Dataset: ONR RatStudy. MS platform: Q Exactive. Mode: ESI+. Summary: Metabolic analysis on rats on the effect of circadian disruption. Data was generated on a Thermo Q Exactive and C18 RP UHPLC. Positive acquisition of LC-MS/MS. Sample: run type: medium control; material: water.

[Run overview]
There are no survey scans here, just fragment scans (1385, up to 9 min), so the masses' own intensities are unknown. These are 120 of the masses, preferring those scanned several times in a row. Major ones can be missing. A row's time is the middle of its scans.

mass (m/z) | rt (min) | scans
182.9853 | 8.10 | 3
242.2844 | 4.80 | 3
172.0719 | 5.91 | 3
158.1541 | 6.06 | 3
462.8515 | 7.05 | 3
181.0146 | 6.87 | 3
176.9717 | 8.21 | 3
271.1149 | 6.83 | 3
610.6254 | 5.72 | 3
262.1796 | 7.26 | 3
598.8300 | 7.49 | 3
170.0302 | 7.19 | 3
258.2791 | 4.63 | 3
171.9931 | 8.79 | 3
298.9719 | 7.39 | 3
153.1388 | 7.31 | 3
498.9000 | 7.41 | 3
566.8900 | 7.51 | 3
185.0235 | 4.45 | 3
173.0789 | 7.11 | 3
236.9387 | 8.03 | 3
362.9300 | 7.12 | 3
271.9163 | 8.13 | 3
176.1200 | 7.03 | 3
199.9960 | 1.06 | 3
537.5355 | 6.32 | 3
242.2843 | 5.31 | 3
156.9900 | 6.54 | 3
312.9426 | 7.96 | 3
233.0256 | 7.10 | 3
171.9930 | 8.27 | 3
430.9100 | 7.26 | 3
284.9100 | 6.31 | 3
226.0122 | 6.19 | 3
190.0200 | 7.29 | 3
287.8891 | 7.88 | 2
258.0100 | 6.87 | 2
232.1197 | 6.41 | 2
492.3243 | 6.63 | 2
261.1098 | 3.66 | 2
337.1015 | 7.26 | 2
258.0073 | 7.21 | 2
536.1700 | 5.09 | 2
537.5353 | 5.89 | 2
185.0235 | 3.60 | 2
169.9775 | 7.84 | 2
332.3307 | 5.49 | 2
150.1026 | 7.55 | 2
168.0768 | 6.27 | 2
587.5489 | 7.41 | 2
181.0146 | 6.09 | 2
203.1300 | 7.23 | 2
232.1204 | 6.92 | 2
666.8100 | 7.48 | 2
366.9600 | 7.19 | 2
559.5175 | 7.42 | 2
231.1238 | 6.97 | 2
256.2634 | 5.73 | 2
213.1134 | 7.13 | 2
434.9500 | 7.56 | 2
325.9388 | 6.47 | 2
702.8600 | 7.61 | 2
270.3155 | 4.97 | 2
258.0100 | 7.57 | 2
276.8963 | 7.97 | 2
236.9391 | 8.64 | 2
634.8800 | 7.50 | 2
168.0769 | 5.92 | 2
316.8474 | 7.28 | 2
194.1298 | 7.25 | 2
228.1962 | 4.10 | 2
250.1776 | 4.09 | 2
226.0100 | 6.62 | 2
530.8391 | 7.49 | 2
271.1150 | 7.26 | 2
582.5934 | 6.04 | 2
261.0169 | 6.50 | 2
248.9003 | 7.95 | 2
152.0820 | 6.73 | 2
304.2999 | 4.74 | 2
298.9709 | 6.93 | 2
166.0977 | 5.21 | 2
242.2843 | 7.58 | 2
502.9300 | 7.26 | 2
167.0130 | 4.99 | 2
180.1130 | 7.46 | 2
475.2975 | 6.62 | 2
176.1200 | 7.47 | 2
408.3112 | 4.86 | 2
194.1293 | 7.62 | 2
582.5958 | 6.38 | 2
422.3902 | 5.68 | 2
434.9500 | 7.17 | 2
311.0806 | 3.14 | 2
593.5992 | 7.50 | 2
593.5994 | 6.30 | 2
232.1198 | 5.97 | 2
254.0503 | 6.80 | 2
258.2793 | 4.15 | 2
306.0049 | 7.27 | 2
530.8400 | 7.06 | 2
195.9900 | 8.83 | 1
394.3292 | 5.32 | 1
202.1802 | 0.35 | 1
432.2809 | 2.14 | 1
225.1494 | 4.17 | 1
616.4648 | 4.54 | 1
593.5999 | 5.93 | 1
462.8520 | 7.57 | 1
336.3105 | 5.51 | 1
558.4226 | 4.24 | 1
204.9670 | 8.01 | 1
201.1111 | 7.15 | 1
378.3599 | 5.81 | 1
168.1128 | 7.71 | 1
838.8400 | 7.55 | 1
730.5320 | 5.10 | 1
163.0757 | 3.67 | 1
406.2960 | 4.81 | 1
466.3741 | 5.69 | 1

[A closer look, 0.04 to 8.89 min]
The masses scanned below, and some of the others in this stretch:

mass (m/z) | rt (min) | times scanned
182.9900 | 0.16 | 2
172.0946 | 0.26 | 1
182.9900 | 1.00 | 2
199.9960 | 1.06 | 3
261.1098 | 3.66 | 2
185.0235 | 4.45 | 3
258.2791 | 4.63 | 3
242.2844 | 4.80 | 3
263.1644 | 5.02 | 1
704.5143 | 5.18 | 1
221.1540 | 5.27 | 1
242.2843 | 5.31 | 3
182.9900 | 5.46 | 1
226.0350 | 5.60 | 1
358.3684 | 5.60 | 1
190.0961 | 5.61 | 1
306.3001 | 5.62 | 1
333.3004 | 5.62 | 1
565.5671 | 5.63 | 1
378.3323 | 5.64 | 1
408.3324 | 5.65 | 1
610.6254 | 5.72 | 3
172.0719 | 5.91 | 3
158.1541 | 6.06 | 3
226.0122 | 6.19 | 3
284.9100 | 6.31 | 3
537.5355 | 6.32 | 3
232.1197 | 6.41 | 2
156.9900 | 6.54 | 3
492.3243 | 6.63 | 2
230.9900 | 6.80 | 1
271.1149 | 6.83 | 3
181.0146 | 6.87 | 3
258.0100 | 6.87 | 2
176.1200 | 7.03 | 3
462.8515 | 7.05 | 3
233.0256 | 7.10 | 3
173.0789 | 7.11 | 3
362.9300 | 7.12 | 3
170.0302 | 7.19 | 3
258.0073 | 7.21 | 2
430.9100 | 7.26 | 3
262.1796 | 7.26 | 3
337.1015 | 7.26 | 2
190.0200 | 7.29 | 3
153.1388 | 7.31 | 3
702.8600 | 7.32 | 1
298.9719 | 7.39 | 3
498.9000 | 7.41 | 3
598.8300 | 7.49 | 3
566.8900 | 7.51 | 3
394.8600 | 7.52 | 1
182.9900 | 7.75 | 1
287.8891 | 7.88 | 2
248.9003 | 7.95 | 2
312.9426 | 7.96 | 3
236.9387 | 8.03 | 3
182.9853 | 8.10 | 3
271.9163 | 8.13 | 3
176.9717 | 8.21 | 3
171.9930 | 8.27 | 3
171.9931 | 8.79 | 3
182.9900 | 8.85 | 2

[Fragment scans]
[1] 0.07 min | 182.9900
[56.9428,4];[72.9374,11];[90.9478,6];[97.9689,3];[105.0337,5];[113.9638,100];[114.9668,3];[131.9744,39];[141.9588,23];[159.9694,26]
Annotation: Reads as inorganic or metal-containing ion.

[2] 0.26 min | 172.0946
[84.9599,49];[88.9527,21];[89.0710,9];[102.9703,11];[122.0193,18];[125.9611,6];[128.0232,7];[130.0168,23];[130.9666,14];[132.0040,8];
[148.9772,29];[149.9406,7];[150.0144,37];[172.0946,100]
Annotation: No annotation.

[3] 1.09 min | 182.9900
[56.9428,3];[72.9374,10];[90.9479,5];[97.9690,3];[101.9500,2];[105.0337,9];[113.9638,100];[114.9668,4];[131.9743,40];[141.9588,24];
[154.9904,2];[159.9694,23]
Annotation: Reads as inorganic or metal-containing ion.

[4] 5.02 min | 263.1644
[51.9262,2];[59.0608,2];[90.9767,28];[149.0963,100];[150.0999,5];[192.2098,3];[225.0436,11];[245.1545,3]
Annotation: Ion formula probably C16H23O3+. Another ion of the same compound would help confirm this.
Peak formulas, by exact mass:
149.0963 = C10H13O+ loss of C6H10O2

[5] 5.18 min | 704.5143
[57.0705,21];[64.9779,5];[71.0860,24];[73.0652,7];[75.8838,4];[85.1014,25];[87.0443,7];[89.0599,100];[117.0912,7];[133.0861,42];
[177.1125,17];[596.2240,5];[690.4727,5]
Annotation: Tentatively CCCCCCCCCCOCCOCCOCCOCCOCCOCCOCCOCCOCCOCCOCCOCCO or a related isomer (C34H70O13, [M+NH4]+).
Peak formulas, by exact mass:
57.0705 = C4H9+
71.0860 = C5H11+
73.0652 = C4H9O+
85.1014 = C6H13+
87.0443 = C4H7O2+
89.0599 = C4H9O2+
117.0912 = C6H13O2+
133.0861 = C6H13O3+
177.1125 = C8H17O4+

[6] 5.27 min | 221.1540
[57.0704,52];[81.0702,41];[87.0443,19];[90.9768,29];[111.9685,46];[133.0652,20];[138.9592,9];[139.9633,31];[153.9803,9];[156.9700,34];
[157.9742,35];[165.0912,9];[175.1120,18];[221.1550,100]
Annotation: C14H21O2+; most likely C14H20O2 as [M+H]+. No structure assigned.

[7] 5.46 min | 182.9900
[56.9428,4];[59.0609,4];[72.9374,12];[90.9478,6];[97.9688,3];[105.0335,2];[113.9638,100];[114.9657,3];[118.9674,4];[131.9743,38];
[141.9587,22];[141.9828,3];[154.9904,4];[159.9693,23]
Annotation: Reads as inorganic or metal-containing ion.

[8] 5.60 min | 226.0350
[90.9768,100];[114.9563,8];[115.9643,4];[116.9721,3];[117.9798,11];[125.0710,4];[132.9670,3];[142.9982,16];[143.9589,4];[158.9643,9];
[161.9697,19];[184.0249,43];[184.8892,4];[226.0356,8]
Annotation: Reads as inorganic or metal-containing ion.

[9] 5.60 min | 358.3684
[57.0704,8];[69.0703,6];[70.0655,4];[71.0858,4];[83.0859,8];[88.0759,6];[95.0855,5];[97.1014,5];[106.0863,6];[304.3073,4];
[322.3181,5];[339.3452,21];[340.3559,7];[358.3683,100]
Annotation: Ion formula probably C22H48NO2+. The call may need more than this one scan.
Peak formulas, by exact mass:
57.0704 = C4H9+
69.0703 = C5H9+
71.0858 = C5H11+
83.0859 = C6H11+
95.0855 = C7H11+
97.1014 = C7H13+
358.3683 = C22H48NO2+ precursor

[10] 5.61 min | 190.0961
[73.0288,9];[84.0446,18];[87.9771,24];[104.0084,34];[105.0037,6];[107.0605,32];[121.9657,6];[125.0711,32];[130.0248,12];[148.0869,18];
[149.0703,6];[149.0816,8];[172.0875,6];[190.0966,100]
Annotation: By mass alone: 148.0869 C8H10N3+, 125.0711 C6H9N2O+, 107.0605 C6H7N2+, 84.0446 C4H6NO+. Often a marker: 84.0446 (glutamate or glutamine fragment); isomers are possible.

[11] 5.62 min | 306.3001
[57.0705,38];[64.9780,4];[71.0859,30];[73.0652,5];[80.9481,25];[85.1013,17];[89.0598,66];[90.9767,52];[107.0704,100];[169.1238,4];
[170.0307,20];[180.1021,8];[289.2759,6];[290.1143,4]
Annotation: Tentatively 2-(2-tridecoxyethoxy)ethanol, CCCCCCCCCCCCCOCCOCCO or a related isomer (C17H36O3, [M+NH4]+).
Peak formulas, by exact mass:
57.0705 = C4H9+
71.0859 = C5H11+
73.0652 = C4H9O+
85.1013 = C6H13+
107.0704 = C4H11O3+ loss of C13H29N

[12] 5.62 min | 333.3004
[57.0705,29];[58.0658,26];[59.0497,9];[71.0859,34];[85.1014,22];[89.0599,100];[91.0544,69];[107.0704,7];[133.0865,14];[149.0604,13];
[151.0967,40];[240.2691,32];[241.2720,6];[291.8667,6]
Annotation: Tentatively 2-[2-(2-tridecoxyethoxy)ethoxy]ethanol, CCCCCCCCCCCCCOCCOCCOCCO or a related isomer (C19H40O4, [M+H]+). Class: Organooxygen compounds.
Peak formulas, by exact mass:
57.0705 = C4H9+
59.0497 = C3H7O+
71.0859 = C5H11+
85.1014 = C6H13+
91.0544 = C7H7+
107.0704 = C4H11O3+
151.0967 = C6H15O4+ loss of C13H26

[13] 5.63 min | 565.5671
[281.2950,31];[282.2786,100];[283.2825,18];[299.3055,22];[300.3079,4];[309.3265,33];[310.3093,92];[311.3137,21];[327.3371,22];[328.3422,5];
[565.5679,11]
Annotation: Likely N-[2-(hexadecanoylamino)ethyl]octadecanamide, CCCCCCCCCCCCCCCCCC(=O)NCCNC(=O)CCCCCCCCCCCCCCC or a close isomer (C36H72N2O2, [M+H]+). Class: Fatty Acyls.
Peak formulas, by exact mass:
281.2950 = C18H37N2+
282.2786 = C18H36NO+
299.3055 = C18H39N2O+
309.3265 = C20H41N2+
310.3093 = C20H40NO+
327.3371 = C20H43N2O+
565.5679 = C36H73N2O2+ precursor

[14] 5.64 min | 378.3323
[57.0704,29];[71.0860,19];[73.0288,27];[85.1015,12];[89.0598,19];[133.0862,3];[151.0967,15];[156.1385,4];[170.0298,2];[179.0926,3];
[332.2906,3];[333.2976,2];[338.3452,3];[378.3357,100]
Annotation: Neutral losses: C2H6O to 332.2906. By mass alone: 156.1385 C9H18NO+, 133.0862 C6H13O3+, 89.0598 C4H9O2+, 85.1015 C6H13+, 73.0288 C3H5O2+, 71.0860 C5H11+, 57.0704 C4H9+. Often a marker: 89.0598 (polyethylene glycol unit); isomers are possible.

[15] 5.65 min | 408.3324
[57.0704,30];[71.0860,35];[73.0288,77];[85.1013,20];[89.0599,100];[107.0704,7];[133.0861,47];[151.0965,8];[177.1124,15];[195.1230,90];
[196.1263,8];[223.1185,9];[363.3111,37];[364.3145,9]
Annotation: Likely 2-[2-[2-(2-dodecoxyethoxy)ethoxy]ethoxy]ethyl formate, CCCCCCCCCCCCOCCOCCOCCOCCOC=O or a close isomer (C21H42O6, [M+NH4]+). Class: Carboxylic acids and derivatives.
Peak formulas, by exact mass:
57.0704 = C4H9+
71.0860 = C5H11+
73.0288 = C3H5O2+
85.1013 = C6H13+
107.0704 = C4H11O3+
151.0965 = C6H15O4+
195.1230 = C8H19O5+
223.1185 = C9H19O6+ loss of C12H27N
363.3111 = C20H43O5+ loss of CH3NO

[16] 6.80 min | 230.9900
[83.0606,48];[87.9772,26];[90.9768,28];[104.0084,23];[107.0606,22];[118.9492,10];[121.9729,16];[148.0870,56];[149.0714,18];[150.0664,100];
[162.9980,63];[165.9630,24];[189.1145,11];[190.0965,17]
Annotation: No annotation.

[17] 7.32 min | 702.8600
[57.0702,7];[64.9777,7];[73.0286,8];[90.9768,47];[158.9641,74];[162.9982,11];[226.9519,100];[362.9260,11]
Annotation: By mass alone: 73.0286 C3H5O2+, 57.0702 C4H9+.

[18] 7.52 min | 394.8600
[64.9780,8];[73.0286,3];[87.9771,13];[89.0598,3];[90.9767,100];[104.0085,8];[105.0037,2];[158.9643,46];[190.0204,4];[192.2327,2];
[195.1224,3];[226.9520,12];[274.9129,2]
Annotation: Reads as inorganic or metal-containing ion.

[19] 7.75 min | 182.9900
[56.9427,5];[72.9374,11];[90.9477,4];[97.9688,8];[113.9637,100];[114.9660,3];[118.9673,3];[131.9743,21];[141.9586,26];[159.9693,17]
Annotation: Reads as inorganic or metal-containing ion.

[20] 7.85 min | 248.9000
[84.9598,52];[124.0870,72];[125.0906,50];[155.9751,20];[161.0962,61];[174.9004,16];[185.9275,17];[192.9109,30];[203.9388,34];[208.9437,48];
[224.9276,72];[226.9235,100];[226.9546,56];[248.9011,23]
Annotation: Reads as inorganic or metal-containing ion.

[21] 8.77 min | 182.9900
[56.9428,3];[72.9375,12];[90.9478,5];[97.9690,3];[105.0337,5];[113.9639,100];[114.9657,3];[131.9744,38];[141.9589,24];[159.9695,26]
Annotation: Reads as inorganic or metal-containing ion.

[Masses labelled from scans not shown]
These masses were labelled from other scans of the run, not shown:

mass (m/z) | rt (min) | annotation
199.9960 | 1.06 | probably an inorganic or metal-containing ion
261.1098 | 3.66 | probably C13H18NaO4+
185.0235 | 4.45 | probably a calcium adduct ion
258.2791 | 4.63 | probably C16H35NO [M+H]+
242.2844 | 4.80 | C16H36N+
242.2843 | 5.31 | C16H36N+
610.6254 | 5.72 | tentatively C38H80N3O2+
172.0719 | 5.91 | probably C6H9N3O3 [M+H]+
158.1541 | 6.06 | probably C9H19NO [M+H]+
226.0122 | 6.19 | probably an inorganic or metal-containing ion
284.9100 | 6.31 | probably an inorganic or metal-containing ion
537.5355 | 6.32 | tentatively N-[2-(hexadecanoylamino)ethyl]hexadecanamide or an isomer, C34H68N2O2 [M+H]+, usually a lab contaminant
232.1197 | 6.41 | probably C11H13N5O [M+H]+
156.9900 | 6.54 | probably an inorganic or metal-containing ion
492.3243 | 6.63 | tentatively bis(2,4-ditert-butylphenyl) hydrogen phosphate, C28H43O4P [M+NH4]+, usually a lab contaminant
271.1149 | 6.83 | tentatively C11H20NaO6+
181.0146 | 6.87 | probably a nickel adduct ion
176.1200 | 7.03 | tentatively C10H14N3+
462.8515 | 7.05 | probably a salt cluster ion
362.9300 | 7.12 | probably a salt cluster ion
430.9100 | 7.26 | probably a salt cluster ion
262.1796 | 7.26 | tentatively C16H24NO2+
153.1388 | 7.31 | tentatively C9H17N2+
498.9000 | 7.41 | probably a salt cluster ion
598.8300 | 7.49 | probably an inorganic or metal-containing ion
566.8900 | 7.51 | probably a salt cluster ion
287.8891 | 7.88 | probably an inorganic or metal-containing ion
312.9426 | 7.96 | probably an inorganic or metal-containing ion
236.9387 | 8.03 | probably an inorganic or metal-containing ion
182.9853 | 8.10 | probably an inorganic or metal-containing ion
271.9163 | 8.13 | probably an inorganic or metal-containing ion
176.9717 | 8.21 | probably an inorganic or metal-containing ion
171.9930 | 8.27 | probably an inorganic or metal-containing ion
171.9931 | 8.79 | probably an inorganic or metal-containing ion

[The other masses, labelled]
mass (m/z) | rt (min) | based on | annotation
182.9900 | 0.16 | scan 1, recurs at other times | probably an inorganic or metal-containing ion (perhaps background, or a peak's tail)
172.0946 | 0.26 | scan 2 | unknown
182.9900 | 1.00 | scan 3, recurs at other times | probably an inorganic or metal-containing ion (perhaps background, or a peak's tail)
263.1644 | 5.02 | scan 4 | tentatively C16H23O3+
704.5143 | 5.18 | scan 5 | tentatively CCCCCCCCCCOCCOCCOCCOCCOCCOCCOCCOCCOCCOCCOCCOCCO or an isomer, C34H70O13 [M+NH4]+, usually a lab contaminant
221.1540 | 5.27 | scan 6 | probably C14H20O2 [M+H]+
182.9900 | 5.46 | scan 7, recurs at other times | probably an inorganic or metal-containing ion (perhaps background, or a peak's tail)
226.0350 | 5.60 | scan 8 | probably an inorganic or metal-containing ion
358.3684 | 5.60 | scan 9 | tentatively C22H48NO2+
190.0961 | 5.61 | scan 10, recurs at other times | unknown (perhaps background, or a peak's tail)
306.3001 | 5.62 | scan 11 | tentatively 2-(2-tridecoxyethoxy)ethanol or an isomer, C17H36O3 [M+NH4]+, usually a lab contaminant
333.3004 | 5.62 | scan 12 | tentatively 2-[2-(2-tridecoxyethoxy)ethoxy]ethanol or an isomer, C19H40O4 [M+H]+, usually a lab contaminant
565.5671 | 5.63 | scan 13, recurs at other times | likely N-[2-(hexadecanoylamino)ethyl]octadecanamide or an isomer, C36H72N2O2 [M+H]+, usually a lab contaminant (perhaps background, or a peak's tail)
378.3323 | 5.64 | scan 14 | unknown
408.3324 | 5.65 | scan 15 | likely 2-[2-[2-(2-dodecoxyethoxy)ethoxy]ethoxy]ethyl formate or an isomer, C21H42O6 [M+NH4]+, usually a lab contaminant
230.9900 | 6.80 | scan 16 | unknown
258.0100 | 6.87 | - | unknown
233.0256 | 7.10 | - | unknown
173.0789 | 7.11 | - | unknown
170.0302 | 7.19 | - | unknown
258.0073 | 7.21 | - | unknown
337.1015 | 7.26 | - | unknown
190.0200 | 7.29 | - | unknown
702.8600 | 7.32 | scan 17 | unknown
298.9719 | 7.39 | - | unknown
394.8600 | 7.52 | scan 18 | probably an inorganic or metal-containing ion
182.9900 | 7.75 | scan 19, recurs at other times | probably an inorganic or metal-containing ion (perhaps background, or a peak's tail)
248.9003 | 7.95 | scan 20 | probably an inorganic or metal-containing ion
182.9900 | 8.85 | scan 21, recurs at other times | probably an inorganic or metal-containing ion (perhaps background, or a peak's tail)